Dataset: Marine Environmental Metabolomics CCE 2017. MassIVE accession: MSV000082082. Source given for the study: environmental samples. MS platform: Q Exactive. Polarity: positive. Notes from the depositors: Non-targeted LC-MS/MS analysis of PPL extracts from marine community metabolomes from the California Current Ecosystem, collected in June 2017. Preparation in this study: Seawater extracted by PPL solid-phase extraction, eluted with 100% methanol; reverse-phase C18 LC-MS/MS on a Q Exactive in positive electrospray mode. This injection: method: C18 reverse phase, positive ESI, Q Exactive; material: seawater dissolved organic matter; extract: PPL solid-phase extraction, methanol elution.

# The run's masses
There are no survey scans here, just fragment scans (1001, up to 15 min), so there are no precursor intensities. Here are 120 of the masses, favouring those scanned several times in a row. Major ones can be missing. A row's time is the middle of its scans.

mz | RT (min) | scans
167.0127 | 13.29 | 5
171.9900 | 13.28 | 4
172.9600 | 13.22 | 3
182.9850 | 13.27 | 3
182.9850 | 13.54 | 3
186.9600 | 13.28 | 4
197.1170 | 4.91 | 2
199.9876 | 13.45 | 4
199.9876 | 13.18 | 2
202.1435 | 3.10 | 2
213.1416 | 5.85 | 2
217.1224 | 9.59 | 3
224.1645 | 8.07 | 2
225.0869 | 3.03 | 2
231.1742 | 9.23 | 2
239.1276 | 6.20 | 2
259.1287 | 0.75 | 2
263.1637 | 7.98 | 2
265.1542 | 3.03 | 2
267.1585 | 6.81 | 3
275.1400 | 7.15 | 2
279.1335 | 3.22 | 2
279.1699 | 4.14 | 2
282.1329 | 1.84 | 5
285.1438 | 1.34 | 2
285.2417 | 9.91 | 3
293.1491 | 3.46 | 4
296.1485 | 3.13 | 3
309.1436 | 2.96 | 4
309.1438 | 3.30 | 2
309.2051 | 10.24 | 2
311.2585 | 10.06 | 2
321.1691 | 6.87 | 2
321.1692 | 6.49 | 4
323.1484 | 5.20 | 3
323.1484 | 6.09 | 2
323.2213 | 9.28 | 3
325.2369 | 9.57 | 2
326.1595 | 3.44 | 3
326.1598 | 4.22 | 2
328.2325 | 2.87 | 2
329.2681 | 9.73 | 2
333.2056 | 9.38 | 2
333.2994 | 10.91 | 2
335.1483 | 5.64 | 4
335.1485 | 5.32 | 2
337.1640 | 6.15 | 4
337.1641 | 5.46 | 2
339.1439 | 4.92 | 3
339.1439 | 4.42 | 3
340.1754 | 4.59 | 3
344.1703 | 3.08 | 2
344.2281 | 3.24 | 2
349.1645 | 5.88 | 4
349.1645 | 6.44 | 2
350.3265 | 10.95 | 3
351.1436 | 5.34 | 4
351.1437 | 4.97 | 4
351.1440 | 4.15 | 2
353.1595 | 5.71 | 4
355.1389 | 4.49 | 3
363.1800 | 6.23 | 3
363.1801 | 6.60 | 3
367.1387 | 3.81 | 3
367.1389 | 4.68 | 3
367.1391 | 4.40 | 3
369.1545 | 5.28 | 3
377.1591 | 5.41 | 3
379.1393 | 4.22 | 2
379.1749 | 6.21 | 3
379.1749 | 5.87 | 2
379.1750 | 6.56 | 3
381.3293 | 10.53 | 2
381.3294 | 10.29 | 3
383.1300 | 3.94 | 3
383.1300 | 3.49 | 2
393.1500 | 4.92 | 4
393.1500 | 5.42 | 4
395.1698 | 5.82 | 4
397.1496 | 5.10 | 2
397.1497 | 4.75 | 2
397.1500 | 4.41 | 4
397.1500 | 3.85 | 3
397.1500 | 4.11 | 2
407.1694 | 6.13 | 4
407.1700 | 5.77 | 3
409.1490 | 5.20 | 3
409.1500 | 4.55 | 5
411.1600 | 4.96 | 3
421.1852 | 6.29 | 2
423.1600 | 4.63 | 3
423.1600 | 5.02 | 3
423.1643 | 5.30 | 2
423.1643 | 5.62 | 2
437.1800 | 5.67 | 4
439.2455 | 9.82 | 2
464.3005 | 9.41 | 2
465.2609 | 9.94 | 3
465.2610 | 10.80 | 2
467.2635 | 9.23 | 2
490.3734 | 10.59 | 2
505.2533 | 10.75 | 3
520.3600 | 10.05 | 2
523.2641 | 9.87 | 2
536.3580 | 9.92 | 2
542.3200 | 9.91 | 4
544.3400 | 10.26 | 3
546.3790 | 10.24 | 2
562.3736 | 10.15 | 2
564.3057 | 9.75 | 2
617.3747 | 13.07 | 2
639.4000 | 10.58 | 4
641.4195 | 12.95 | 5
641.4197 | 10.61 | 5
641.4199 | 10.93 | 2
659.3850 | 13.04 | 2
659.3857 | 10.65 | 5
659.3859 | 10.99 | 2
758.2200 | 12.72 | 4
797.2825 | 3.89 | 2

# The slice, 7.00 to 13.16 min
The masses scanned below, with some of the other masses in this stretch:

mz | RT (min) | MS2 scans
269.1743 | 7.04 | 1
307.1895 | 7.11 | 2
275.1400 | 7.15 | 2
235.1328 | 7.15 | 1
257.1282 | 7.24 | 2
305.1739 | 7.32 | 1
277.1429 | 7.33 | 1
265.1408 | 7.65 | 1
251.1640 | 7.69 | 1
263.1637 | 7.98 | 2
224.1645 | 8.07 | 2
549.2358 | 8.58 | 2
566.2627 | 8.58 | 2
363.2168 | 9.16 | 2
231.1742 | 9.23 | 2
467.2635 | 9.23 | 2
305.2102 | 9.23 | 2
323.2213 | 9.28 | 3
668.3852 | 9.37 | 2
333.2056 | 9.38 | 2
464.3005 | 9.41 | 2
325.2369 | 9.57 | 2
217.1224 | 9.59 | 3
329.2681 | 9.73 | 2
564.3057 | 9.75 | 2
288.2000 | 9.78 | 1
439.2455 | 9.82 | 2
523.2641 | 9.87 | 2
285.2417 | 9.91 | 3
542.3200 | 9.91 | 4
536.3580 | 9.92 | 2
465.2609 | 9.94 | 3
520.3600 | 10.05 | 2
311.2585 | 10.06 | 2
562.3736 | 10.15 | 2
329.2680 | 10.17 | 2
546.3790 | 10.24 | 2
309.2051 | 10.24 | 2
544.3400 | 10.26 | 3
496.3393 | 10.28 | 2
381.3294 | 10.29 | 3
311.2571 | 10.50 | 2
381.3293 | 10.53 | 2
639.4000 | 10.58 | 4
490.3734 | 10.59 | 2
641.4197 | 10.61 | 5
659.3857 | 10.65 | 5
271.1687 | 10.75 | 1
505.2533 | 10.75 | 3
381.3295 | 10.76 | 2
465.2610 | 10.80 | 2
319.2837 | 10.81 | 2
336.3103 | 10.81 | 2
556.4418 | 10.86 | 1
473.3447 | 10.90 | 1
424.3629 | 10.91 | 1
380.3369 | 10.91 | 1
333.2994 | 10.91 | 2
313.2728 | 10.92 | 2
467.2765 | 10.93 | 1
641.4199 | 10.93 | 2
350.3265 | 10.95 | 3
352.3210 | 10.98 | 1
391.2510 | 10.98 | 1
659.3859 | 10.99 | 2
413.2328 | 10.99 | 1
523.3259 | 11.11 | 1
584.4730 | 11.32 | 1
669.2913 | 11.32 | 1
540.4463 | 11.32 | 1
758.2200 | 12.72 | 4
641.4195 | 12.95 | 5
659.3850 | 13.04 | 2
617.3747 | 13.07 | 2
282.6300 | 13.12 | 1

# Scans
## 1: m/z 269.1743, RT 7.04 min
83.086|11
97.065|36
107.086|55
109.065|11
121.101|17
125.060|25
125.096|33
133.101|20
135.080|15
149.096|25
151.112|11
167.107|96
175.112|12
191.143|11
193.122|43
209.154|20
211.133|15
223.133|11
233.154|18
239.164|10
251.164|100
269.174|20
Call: Composition C15H25O4+; not identified further. Confidence 1.00.
Peak assignments: 83.086 = C6H11+ loss of C9H14O4; 97.065 = C6H9O+ loss of C9H16O3; 107.086 = C8H11+ loss of C7H14O4; 109.065 = C7H9O+ loss of C8H16O3; 121.101 = C9H13+ loss of C6H12O4; 125.060 = C7H9O2+ loss of C8H16O2; 125.096 = C8H13O+ loss of C7H12O3; 133.101 = C10H13+ loss of C5H12O4; 135.080 = C9H11O+ loss of C6H14O3; 149.096 = C10H13O+ loss of C5H12O3; 151.112 = C10H15O+ loss of C5H10O3; 167.107 = C10H15O2+ loss of C5H10O2; 175.112 = C12H15O+; 191.143 = C13H19O+ loss of C2H6O3; 193.122 = C12H17O2+ loss of C3H8O2; 209.154 = C13H21O2+ loss of C2H4O2; 211.133 = C12H19O3+ loss of C3H6O; 223.133 = C13H19O3+ loss of C2H6O; 233.154 = C15H21O2+ loss of 2 H2O; 239.164 = C14H23O3+ loss of CH2O; 251.164 = C15H23O3+ loss of H2O; 269.174 = C15H25O4+ precursor

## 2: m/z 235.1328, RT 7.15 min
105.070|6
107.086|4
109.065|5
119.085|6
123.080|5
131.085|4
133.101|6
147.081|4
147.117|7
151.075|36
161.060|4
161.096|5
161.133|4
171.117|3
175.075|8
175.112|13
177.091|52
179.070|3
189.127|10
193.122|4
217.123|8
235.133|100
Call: Likely formula C14H18O3 ([M+H]+, ion C14H19O3+). Confidence 0.76.
Peak assignments: 105.070 = C8H9+ loss of C6H10O3; 107.086 = C8H11+ loss of C6H8O3; 109.065 = C7H9O+ loss of C7H10O2; 119.085 = C9H11+ loss of C5H8O3; 123.080 = C8H11O+ loss of C6H8O2; 131.085 = C10H11+ loss of C4H8O3; 133.101 = C10H13+ loss of C4H6O3; 147.081 = C10H11O+ loss of C4H8O2; 147.117 = C11H15+ loss of C3H4O3; 151.075 = C9H11O2+ loss of C5H8O; 161.060 = C10H9O2+ loss of C4H10O; 161.096 = C11H13O+ loss of C3H6O2; 161.133 = C12H17+ loss of C2H2O3; 171.117 = C13H15+ loss of CH2O2 + H2O; 175.075 = C11H11O2+ loss of C3H8O; 175.112 = C12H15O+ loss of C2H4O2; 177.091 = C11H13O2+ loss of C3H6O; 179.070 = C10H11O3+ loss of C4H8; 189.127 = C13H17O+ loss of CH2O2; 193.122 = C12H17O2+ loss of C2H2O; 217.123 = C14H17O2+ loss of H2O; 235.133 = C14H19O3+ precursor

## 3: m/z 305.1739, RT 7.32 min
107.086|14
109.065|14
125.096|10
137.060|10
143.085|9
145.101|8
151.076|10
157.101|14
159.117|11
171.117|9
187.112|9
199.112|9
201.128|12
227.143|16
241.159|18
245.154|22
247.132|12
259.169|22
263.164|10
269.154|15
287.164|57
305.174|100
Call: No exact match. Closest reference: parthenolide, C=C1C(=O)OC2C1CCC(C)=CCCC1(C)OC21 ([M+H]+ 249.1485), shifted by +56.0262 (+C3H4O). That gives C18H24O4 ([M+H]+). The scaffold is a hypothesis.
Peak assignments: 107.086 = C8H11+ loss of C10H14O4; 109.065 = C7H9O+ loss of C11H16O3; 125.096 = C8H13O+ loss of C10H12O3; 137.060 = C8H9O2+ loss of C10H16O2; 143.085 = C11H11+ loss of C7H14O4; 145.101 = C11H13+ loss of C7H12O4; 151.076 = C9H11O2+ loss of C9H14O2; 157.101 = C12H13+ loss of C6H12O4; 159.117 = C12H15+ loss of C6H10O4; 171.117 = C13H15+ loss of C5H10O4; 187.112 = C13H15O+ loss of C5H10O3; 199.112 = C14H15O+ loss of C4H10O3; 201.128 = C14H17O+ loss of C4H8O3; 227.143 = C16H19O+ loss of C2H6O3; 241.159 = C17H21O+ loss of CH2O2 + H2O; 245.154 = C16H21O2+ loss of C2H4O2; 247.132 = C15H19O3+ loss of C3H6O; 259.169 = C17H23O2+ loss of CH2O2; 269.154 = C18H21O2+ loss of 2 H2O; 287.164 = C18H23O3+ loss of H2O; 305.174 = C18H25O4+ precursor

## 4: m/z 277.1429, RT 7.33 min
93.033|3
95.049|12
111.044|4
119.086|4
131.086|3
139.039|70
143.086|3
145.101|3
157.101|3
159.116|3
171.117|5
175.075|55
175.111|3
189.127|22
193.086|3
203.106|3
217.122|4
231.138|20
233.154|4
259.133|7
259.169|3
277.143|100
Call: Composition C16H21O4+; not identified further. Confidence 1.00.
Peak assignments: 95.049 = C6H7O+ loss of C10H14O3; 111.044 = C6H7O2+ loss of C10H14O2; 119.086 = C9H11+ loss of C7H10O4; 131.086 = C10H11+ loss of C6H10O4; 139.039 = C7H7O3+ loss of C9H14O; 145.101 = C11H13+ loss of C5H8O4; 157.101 = C12H13+ loss of C4H8O4; 171.117 = C13H15+ loss of C3H6O4; 175.075 = C11H11O2+ loss of C5H10O2; 189.127 = C13H17O+ loss of C3H4O3; 193.086 = C11H13O3+ loss of C5H8O; 203.106 = C13H15O2+ loss of C3H6O2; 217.122 = C14H17O2+ loss of C2H4O2; 231.138 = C15H19O2+ loss of CH2O2; 233.154 = C15H21O2+ loss of CO2; 259.133 = C16H19O3+ loss of H2O; 277.143 = C16H21O4+ precursor

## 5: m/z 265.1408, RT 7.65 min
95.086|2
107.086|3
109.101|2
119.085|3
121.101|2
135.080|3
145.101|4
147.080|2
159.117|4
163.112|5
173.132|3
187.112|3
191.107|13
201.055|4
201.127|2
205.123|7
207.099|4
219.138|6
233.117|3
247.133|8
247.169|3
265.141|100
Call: Composition C13H22NaO4+; not identified further. This ion alone may not settle the call. Confidence 0.91.
Peak assignments: 95.086 = C7H11+ loss of C6H11NaO4; 107.086 = C8H11+ loss of C5H11NaO4; 109.101 = C8H13+ loss of C5H9NaO4; 119.085 = C9H11+; 121.101 = C9H13+ loss of C4H9NaO4; 135.080 = C9H11O+; 145.101 = C11H13+; 147.080 = C10H11O+; 159.117 = C12H15+; 163.112 = C11H15O+; 173.132 = C13H17+; 187.112 = C13H15O+; 191.107 = C12H15O2+; 205.123 = C13H17O2+; 207.099 = C10H16NaO3+ loss of C3H6O; 265.141 = C13H22NaO4+ precursor

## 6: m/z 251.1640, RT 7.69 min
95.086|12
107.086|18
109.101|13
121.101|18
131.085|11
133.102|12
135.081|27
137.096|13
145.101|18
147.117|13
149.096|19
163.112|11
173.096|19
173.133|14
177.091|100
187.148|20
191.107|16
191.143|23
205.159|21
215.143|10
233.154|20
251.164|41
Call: Level 3: related to the [M+H]+ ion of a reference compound, CC(C(=O)O)=C1CCC2(C)CCC(=O)C(C)C2C1=O, with +H2 -O (-13.9793 Da). Formula C15H22O3, [M+H]+. The link is tentative.
Peak assignments: 95.086 = C7H11+ loss of C8H12O3; 107.086 = C8H11+ loss of C7H12O3; 109.101 = C8H13+ loss of C7H10O3; 121.101 = C9H13+ loss of C6H10O3; 131.085 = C10H11+ loss of C5H12O3; 133.102 = C10H13+ loss of C5H10O3; 135.081 = C9H11O+ loss of C6H12O2; 137.096 = C9H13O+ loss of C6H10O2; 145.101 = C11H13+ loss of C4H10O3; 147.117 = C11H15+ loss of C4H8O3; 149.096 = C10H13O+ loss of C5H10O2; 163.112 = C11H15O+ loss of C4H8O2; 173.096 = C12H13O+; 173.133 = C13H17+ loss of C2H6O3; 177.091 = C11H13O2+ loss of C4H10O; 187.148 = C14H19+ loss of CH2O2 + H2O; 191.107 = C12H15O2+ loss of C3H8O; 191.143 = C13H19O+ loss of C2H4O2; 205.159 = C14H21O+ loss of CH2O2; 215.143 = C15H19O+ loss of 2 H2O; 233.154 = C15H21O2+ loss of H2O; 251.164 = C15H23O3+ precursor

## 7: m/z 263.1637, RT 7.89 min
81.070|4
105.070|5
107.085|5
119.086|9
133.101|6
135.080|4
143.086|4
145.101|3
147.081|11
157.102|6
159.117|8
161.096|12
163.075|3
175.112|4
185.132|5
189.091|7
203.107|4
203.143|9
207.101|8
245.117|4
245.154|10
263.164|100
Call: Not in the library, but it fragments like Damsin (C=C1C(=O)OC2C1CCC(C)C1CCC(=O)C12C) offset by +14.0157 = +CH2. That gives C16H22O3 ([M+H]+). Treat the relationship as a lead only.
Peak assignments: 81.070 = C6H9+ loss of C10H14O3; 105.070 = C8H9+ loss of C8H14O3; 107.085 = C8H11+ loss of C8H12O3; 119.086 = C9H11+ loss of C7H12O3; 133.101 = C10H13+ loss of C6H10O3; 135.080 = C9H11O+ loss of C7H12O2; 143.086 = C11H11+ loss of C5H12O3; 145.101 = C11H13+ loss of C5H10O3; 147.081 = C10H11O+ loss of C6H12O2; 157.102 = C12H13+ loss of C4H10O3; 159.117 = C12H15+ loss of C4H8O3; 161.096 = C11H13O+ loss of C5H10O2; 175.112 = C12H15O+ loss of C4H8O2; 185.132 = C14H17+ loss of C2H6O3; 189.091 = C12H13O2+ loss of C4H10O; 203.107 = C13H15O2+ loss of C3H8O; 203.143 = C14H19O+ loss of C2H4O2; 245.154 = C16H21O2+ loss of H2O; 263.164 = C16H23O3+ precursor

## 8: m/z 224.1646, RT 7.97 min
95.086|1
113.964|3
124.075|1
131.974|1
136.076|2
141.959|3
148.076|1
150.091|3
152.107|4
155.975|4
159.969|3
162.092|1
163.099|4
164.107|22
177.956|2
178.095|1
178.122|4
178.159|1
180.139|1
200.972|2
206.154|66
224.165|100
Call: Likely formula C13H21NO2 ([M+H]+, ion C13H22NO2+). Confidence 0.87.
Peak assignments: 152.107 = C9H14NO+ loss of C4H8O; 164.107 = C10H14NO+ loss of C3H8O; 178.122 = C11H16NO+ loss of C2H6O; 206.154 = C13H20NO+ loss of H2O; 224.165 = C13H22NO2+ precursor

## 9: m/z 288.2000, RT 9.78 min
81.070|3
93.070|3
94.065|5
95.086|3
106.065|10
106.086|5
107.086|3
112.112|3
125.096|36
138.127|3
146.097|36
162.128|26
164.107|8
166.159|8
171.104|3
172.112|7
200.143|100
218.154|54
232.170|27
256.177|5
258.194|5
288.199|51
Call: Low-mass fragments fit 166.159 C11H20N+, 125.096 C8H13O+, 106.086 C4H12NO2+.

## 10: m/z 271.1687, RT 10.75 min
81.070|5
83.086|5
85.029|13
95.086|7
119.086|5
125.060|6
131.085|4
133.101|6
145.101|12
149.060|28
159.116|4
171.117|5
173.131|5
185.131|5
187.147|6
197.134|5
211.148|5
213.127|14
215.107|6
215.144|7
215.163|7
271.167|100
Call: Precursor loses C4H8 to 215.107, C2H4O2 to 211.148. Ranked ion formulas (unconfirmed): C18H23O2+ 0.62. Assuming C18H23O2+: fragment formulas: 215.144 C15H19O+, 215.107 C14H15O2+, 213.127 C15H17O+, 211.148 C16H19+, 171.117 C13H15+, 159.116 C12H15+, 149.060 C9H9O2+, 145.101 C11H13+, 133.101 C10H13+, 131.085 C10H11+, 125.060 C7H9O2+, 119.086 C9H11+, 95.086 C7H11+, 85.029 C4H5O2+, 83.086 C6H11+, 81.070 C6H9+.

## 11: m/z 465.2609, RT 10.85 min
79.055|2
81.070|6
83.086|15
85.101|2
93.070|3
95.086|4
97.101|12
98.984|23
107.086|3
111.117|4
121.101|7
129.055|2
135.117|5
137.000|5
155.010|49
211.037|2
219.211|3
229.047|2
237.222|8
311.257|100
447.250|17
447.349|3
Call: Best ion formula, uncertain: C22H42O8P+. Confidence 0.81.
Peak assignments: 81.070 = C6H9+; 83.086 = C6H11+; 95.086 = C7H11+; 97.101 = C7H13+; 98.984 = H4O4P+; 111.117 = C8H15+; 121.101 = C9H13+; 135.117 = C10H15+; 137.000 = C3H6O4P+; 155.010 = C3H8O5P+; 237.222 = C16H29O+; 311.257 = C19H35O3+ loss of C3H7O5P; 447.250 = C22H40O7P+ loss of H2O

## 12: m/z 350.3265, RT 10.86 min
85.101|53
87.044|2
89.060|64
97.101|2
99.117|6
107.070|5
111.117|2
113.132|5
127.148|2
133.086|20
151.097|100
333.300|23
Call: Tentatively 2-[2-(2-tridecoxyethoxy)ethoxy]ethanol, CCCCCCCCCCCCCOCCOCCOCCO or a related isomer (C19H40O4, [M+NH4]+). Confidence 0.57. Class: Organooxygen compounds.
Peak assignments: 85.101 = C6H13+; 99.117 = C7H15+; 107.070 = C4H11O3+; 113.132 = C8H17+; 151.097 = C6H15O4+ loss of C13H29N; 333.300 = C19H41O4+ loss of NH3

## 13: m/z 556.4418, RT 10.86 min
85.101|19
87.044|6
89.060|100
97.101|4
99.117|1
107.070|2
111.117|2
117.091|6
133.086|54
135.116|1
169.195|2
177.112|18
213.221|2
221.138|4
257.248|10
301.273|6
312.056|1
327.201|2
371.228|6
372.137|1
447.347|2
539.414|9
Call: Tentatively Octaethylene glycol monododecyl ether, CCCCCCCCCCCCOCCOCCOCCOCCOCCOCCOCCOCCO or a related isomer (C28H58O9, [M+NH4]+). Confidence 0.58. Class: Organooxygen compounds.
Peak assignments: 85.101 = C6H13+; 87.044 = C4H7O2+; 89.060 = C4H9O2+; 97.101 = C7H13+; 117.091 = C6H13O2+; 133.086 = C6H13O3+; 177.112 = C8H17O4+; 221.138 = C10H21O5+; 257.248 = C16H33O2+; 371.228 = C16H35O9+ loss of C12H27N

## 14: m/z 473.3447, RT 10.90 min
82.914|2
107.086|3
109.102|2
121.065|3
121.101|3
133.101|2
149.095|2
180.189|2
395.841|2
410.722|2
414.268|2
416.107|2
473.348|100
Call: Likely formula C24H50O7 ([M+Na]+, ion C24H50NaO7+). This ion alone may not settle the call. Confidence 0.78.
Peak assignments: 107.086 = C8H11+; 109.102 = C8H13+; 121.065 = C8H9O+; 121.101 = C9H13+; 133.101 = C10H13+; 149.095 = C10H13O+; 473.348 = C24H50NaO7+ precursor

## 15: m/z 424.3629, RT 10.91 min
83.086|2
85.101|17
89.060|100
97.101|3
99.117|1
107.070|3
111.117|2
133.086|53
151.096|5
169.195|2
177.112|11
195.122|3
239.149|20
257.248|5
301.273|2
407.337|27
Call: Likely Laureth-5, CCCCCCCCCCCCOCCOCCOCCOCCOCCO or a close isomer (C22H46O6, [M+NH4]+). Confidence 0.82. Class: Organooxygen compounds.
Peak assignments: 85.101 = C6H13+; 151.096 = C6H15O4+; 239.149 = C10H23O6+ loss of C12H27N; 407.337 = C22H47O6+ loss of NH3

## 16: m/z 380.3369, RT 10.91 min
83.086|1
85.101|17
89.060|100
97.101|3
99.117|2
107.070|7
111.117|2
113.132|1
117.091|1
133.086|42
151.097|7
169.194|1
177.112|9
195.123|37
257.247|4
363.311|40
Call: Likely 3,6,9,12-Tetraoxatetracosan-1-ol, CCCCCCCCCCCCOCCOCCOCCOCCO or a close isomer (C20H42O5, [M+NH4]+). Confidence 0.83.
Peak assignments: 85.101 = C6H13+; 107.070 = C4H11O3+; 151.097 = C6H15O4+; 195.123 = C8H19O5+ loss of C12H27N; 363.311 = C20H43O5+ loss of NH3

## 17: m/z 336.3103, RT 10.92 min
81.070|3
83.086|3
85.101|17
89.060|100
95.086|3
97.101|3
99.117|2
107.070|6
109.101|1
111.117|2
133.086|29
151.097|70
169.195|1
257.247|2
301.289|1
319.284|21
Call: Likely Triethylene Glycol Monododecyl Ether, CCCCCCCCCCCCOCCOCCOCCO or a close isomer (C18H38O4, [M+NH4]+). Confidence 0.72.
Peak assignments: 85.101 = C6H13+; 107.070 = C4H11O3+; 151.097 = C6H15O4+ loss of C12H27N; 319.284 = C18H39O4+ loss of NH3

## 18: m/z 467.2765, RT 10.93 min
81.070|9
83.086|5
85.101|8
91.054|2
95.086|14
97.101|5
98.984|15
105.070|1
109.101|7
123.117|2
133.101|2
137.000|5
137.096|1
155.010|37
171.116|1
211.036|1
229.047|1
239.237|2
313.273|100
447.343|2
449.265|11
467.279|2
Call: Best ion formula, uncertain: C22H44O8P+. Confidence 0.68.
Peak assignments: 81.070 = C6H9+; 83.086 = C6H11+; 85.101 = C6H13+; 95.086 = C7H11+; 97.101 = C7H13+; 98.984 = H4O4P+; 109.101 = C8H13+; 137.000 = C3H6O4P+; 155.010 = C3H8O5P+; 313.273 = C19H37O3+ loss of C3H7O5P; 449.265 = C22H42O7P+ loss of H2O; 467.279 = C22H44O8P+ precursor

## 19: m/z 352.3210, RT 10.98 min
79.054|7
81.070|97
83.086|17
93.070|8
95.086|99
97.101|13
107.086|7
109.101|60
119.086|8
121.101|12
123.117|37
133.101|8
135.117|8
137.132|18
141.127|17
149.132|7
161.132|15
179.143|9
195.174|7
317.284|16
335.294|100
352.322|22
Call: Tentatively the lipid FA 22:3 (C22H38O2, [M+NH4]+). Confidence 0.55.
Peak assignments: 79.054 = C6H7+; 81.070 = C6H9+; 83.086 = C6H11+; 93.070 = C7H9+; 95.086 = C7H11+; 97.101 = C7H13+; 107.086 = C8H11+; 109.101 = C8H13+; 119.086 = C9H11+; 121.101 = C9H13+; 123.117 = C9H15+; 133.101 = C10H13+; 135.117 = C10H15+; 137.132 = C10H17+; 141.127 = C9H17O+; 149.132 = C11H17+; 161.132 = C12H17+; 179.143 = C12H19O+ loss of C10H23NO; 195.174 = C13H23O+ loss of C9H19NO; 317.284 = C22H37O+ loss of H2O + NH3; 335.294 = C22H39O2+ loss of NH3; 352.322 = C22H42NO2+ precursor

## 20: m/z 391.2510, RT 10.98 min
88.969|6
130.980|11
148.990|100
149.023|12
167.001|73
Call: Likely formula C20H38O5S ([M+H]+, ion C20H39O5S+). Confidence 0.88.
Peak assignments: 88.969 = C2HO2S+; 130.980 = C4H3O3S+; 148.990 = C4H5O4S+; 167.001 = C4H7O5S+
Possible structures for C20H38O5S [M+H]+ (probability): 0.13 CCCCC(CC)COC(=O)CS(=O)CC(=O)OCC(CC)CCCC (in silico); 0.04 bis(2-ethylhexyl) 2-hydroxysulfanylbutanedioate, CCCCC(CC)COC(=O)CC(SO)C(=O)OCC(CC)CCCC; 0.83 other

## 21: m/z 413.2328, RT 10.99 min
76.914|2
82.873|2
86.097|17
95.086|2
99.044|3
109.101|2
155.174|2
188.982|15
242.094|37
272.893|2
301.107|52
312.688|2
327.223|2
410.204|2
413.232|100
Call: Appears at about the same time as scan 20, and the two masses fit one molecule, C20H38O5S, as [M+H]+ there and [M+Na]+ here. Without that clue: Low-mass fragments fit 99.044 C5H7O2+, 86.097 C5H12N+. Possible markers: 86.097 (leucine or isoleucine immonium).

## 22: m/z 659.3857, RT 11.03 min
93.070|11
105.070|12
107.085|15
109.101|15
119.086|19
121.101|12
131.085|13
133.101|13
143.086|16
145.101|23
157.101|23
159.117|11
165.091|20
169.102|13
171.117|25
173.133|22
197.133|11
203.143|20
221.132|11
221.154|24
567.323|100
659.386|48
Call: Low-mass fragments fit 173.133 C13H17+, 171.117 C13H15+, 159.117 C12H15+, 157.101 C12H13+, 145.101 C11H13+, 143.086 C11H11+, 133.101 C10H13+, 131.085 C10H11+, 121.101 C9H13+, 119.086 C9H11+, 109.101 C8H13+, 107.085 C8H11+, 105.070 C8H9+, 93.070 C7H9+. Ranked ion formulas (unconfirmed): C31H55N4O11+ 0.26.

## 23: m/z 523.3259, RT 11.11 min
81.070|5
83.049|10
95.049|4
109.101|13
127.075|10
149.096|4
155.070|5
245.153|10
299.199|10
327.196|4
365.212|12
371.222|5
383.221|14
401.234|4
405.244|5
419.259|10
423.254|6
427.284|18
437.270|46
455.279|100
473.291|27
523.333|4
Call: Likely formula C29H46O8 ([M+H]+, ion C29H47O8+). Confidence 0.88.
Peak assignments: 81.070 = C6H9+; 83.049 = C5H7O+; 95.049 = C6H7O+; 109.101 = C8H13+; 127.075 = C7H11O2+; 149.096 = C10H13O+; 155.070 = C8H11O3+; 245.153 = C16H21O2+; 405.244 = C27H33O3+; 419.259 = C28H35O3+; 423.254 = C27H35O4+; 427.284 = C27H39O4+; 437.270 = C28H37O4+; 455.279 = C28H39O5+; 473.291 = C28H41O6+

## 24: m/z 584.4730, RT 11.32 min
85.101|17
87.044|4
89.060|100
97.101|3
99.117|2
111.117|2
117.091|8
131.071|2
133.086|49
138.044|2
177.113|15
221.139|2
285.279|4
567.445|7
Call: Tentatively CCCCCCCCCCCCCCOCCOCCOCCOCCOCCOCCOCCOCCO or a related isomer (C30H62O9, [M+NH4]+). Confidence 0.65. Class: Organooxygen compounds.
Peak assignments: 85.101 = C6H13+; 89.060 = C4H9O2+; 117.091 = C6H13O2+; 133.086 = C6H13O3+; 177.113 = C8H17O4+; 567.445 = C30H63O9+ loss of NH3

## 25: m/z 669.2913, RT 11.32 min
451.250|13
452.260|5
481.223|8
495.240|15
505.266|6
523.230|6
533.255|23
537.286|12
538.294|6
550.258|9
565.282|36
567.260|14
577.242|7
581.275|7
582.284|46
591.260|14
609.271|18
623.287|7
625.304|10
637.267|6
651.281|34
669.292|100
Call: Best ion formula, uncertain: C37H41N4O8+. Confidence 0.65.
Peak assignments: 451.250 = C29H31N4O+; 452.260 = C31H34NO2+; 495.240 = C30H31N4O3+ loss of C7H10O5; 523.230 = C28H33N3O7+•; 550.258 = C35H36NO5+ loss of C2H5N3O3; 565.282 = C34H37N4O4+ loss of C3H4O4; 567.260 = C33H35N4O5+ loss of C4H6O3; 577.242 = C31H35N3O8+•; 581.275 = C34H37N4O5+ loss of C3H4O3; 591.260 = C35H35N4O5+ loss of C2H6O3; 609.271 = C35H37N4O6+ loss of C2H4O2; 623.287 = C36H39N4O6+ loss of CH2O2; 625.304 = C36H41N4O6+ loss of CO2; 637.267 = C36H37N4O7+ loss of CH4O; 651.281 = C37H39N4O7+ loss of H2O; 669.292 = C37H41N4O8+ precursor

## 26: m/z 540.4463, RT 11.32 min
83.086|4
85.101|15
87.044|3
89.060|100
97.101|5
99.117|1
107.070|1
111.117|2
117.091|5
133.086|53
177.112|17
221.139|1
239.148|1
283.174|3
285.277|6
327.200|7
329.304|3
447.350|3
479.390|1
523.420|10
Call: Tentatively CCCCCCCCCCCCCCOCCOCCOCCOCCOCCOCCOCCO or a related isomer (C28H58O8, [M+NH4]+). Confidence 0.53. Class: Organooxygen compounds.
Peak assignments: 83.086 = C6H11+; 85.101 = C6H13+; 97.101 = C7H13+; 117.091 = C6H13O2+; 523.420 = C28H59O8+ loss of NH3

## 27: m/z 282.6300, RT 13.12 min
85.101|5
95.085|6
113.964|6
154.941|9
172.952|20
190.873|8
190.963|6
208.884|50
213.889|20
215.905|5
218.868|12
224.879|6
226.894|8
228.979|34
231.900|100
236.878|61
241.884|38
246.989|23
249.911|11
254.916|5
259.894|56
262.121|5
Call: Likely inorganic or metal-containing ion. Confidence 0.80.

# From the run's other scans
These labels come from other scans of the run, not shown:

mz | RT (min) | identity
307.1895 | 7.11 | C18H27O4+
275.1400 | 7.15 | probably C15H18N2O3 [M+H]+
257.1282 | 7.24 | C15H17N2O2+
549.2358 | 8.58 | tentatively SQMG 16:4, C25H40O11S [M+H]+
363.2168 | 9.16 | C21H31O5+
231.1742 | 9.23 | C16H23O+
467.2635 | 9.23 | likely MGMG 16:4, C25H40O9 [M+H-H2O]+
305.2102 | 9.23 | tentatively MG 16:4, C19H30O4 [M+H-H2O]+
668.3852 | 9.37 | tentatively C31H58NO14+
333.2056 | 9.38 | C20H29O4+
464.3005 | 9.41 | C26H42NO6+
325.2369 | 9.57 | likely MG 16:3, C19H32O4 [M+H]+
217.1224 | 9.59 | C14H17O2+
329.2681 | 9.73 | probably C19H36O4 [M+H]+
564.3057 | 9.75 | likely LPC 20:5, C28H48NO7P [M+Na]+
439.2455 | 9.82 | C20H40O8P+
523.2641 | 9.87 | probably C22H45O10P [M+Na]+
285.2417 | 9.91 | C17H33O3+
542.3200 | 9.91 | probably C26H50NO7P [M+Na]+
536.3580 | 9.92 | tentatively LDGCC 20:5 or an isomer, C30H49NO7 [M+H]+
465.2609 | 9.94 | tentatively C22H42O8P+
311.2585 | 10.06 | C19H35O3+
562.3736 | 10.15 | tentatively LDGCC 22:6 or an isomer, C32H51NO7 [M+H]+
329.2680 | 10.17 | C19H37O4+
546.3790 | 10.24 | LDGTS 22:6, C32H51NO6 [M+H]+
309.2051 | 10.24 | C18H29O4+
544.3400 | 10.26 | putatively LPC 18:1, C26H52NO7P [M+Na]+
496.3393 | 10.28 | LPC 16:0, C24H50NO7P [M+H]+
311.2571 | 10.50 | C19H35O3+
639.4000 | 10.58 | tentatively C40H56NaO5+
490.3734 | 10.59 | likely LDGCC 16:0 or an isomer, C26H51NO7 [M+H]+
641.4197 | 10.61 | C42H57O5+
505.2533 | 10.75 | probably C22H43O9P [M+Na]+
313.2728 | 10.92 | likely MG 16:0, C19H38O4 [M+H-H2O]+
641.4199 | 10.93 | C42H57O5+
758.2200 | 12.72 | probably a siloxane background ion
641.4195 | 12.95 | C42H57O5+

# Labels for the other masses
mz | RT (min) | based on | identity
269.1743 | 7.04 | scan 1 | C15H25O4+
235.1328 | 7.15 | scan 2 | probably C14H18O3 [M+H]+
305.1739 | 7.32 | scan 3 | probably C18H24O4 [M+H]+
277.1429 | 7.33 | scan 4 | C16H21O4+
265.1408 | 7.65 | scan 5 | probably C13H22NaO4+
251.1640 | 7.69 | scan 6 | probably C15H22O3 [M+H]+
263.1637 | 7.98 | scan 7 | probably C16H22O3 [M+H]+
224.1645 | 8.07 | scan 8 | probably C13H21NO2 [M+H]+
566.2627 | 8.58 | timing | probably [M+NH4]+ of the molecule that gives 549.2358 (tentatively SQMG 16:4)
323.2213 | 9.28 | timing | probably [M+H]+ of the molecule that gives 305.2102 (tentatively MG 16:4)
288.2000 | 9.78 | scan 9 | not assigned
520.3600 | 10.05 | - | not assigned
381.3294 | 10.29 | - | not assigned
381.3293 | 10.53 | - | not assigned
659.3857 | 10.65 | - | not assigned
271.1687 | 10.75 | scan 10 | not assigned
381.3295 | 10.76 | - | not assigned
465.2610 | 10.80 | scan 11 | tentatively C22H42O8P+
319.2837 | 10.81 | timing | probably [M+H]+ of the molecule that gives 336.3103 (likely Triethylene Glycol Monododecyl Ether or an isomer), usually a lab contaminant
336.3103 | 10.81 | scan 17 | likely Triethylene Glycol Monododecyl Ether or an isomer, C18H38O4 [M+NH4]+, usually a lab contaminant
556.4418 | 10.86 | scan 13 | tentatively Octaethylene glycol monododecyl ether or an isomer, C28H58O9 [M+NH4]+, usually a lab contaminant
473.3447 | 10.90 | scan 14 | probably C24H50O7 [M+Na]+
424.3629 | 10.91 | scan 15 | likely Laureth-5 or an isomer, C22H46O6 [M+NH4]+, usually a lab contaminant
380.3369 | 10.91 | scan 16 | likely 3,6,9,12-Tetraoxatetracosan-1-ol or an isomer, C20H42O5 [M+NH4]+, usually a lab contaminant
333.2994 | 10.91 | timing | probably [M+H]+ of the molecule that gives 350.3265 (tentatively 2-[2-(2-tridecoxyethoxy)ethoxy]ethanol or an isomer), usually a lab contaminant
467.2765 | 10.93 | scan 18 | tentatively C22H44O8P+
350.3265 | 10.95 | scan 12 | tentatively 2-[2-(2-tridecoxyethoxy)ethoxy]ethanol or an isomer, C19H40O4 [M+NH4]+, usually a lab contaminant
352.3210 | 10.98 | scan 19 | tentatively FA 22:3, C22H38O2 [M+NH4]+
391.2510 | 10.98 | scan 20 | probably C20H38O5S [M+H]+
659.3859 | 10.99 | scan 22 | not assigned
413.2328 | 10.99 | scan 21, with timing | probably [M+Na]+ of the molecule that gives 391.2510 (C20H38O5S)
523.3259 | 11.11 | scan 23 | probably C29H46O8 [M+H]+
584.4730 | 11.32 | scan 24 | tentatively CCCCCCCCCCCCCCOCCOCCOCCOCCOCCOCCOCCOCCO or an isomer, C30H62O9 [M+NH4]+, usually a lab contaminant
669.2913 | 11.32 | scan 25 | tentatively C37H41N4O8+
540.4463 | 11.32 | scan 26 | tentatively CCCCCCCCCCCCCCOCCOCCOCCOCCOCCOCCOCCO or an isomer, C28H58O8 [M+NH4]+, usually a lab contaminant
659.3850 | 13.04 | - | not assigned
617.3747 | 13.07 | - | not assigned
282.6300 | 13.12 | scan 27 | probably an inorganic or metal-containing ion

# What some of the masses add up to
- At 8.58 min, 2 masses probably come from one molecule, tentatively SQMG 16:4 (C25H40O11S): 549.2358 [M+H]+ and 566.2627 [M+NH4]+.
- At 9.23 min, 2 masses probably come from one molecule, tentatively MG 16:4 (C19H30O4): 305.2102 [M+H-H2O]+ and 323.2213 [M+H]+.
- At 10.81 min, 2 masses probably come from one molecule, likely Triethylene Glycol Monododecyl Ether or an isomer (C18H38O4), usually a lab contaminant: 336.3103 [M+NH4]+ and 319.2837 [M+H]+.
- At 10.95 min, 2 masses probably come from one molecule, tentatively 2-[2-(2-tridecoxyethoxy)ethoxy]ethanol or an isomer (C19H40O4), usually a lab contaminant: 350.3265 [M+NH4]+ and 333.2994 [M+H]+.
- At 10.98 min, 2 masses probably come from one molecule, C20H38O5S: 391.2510 [M+H]+ and 413.2328 [M+Na]+.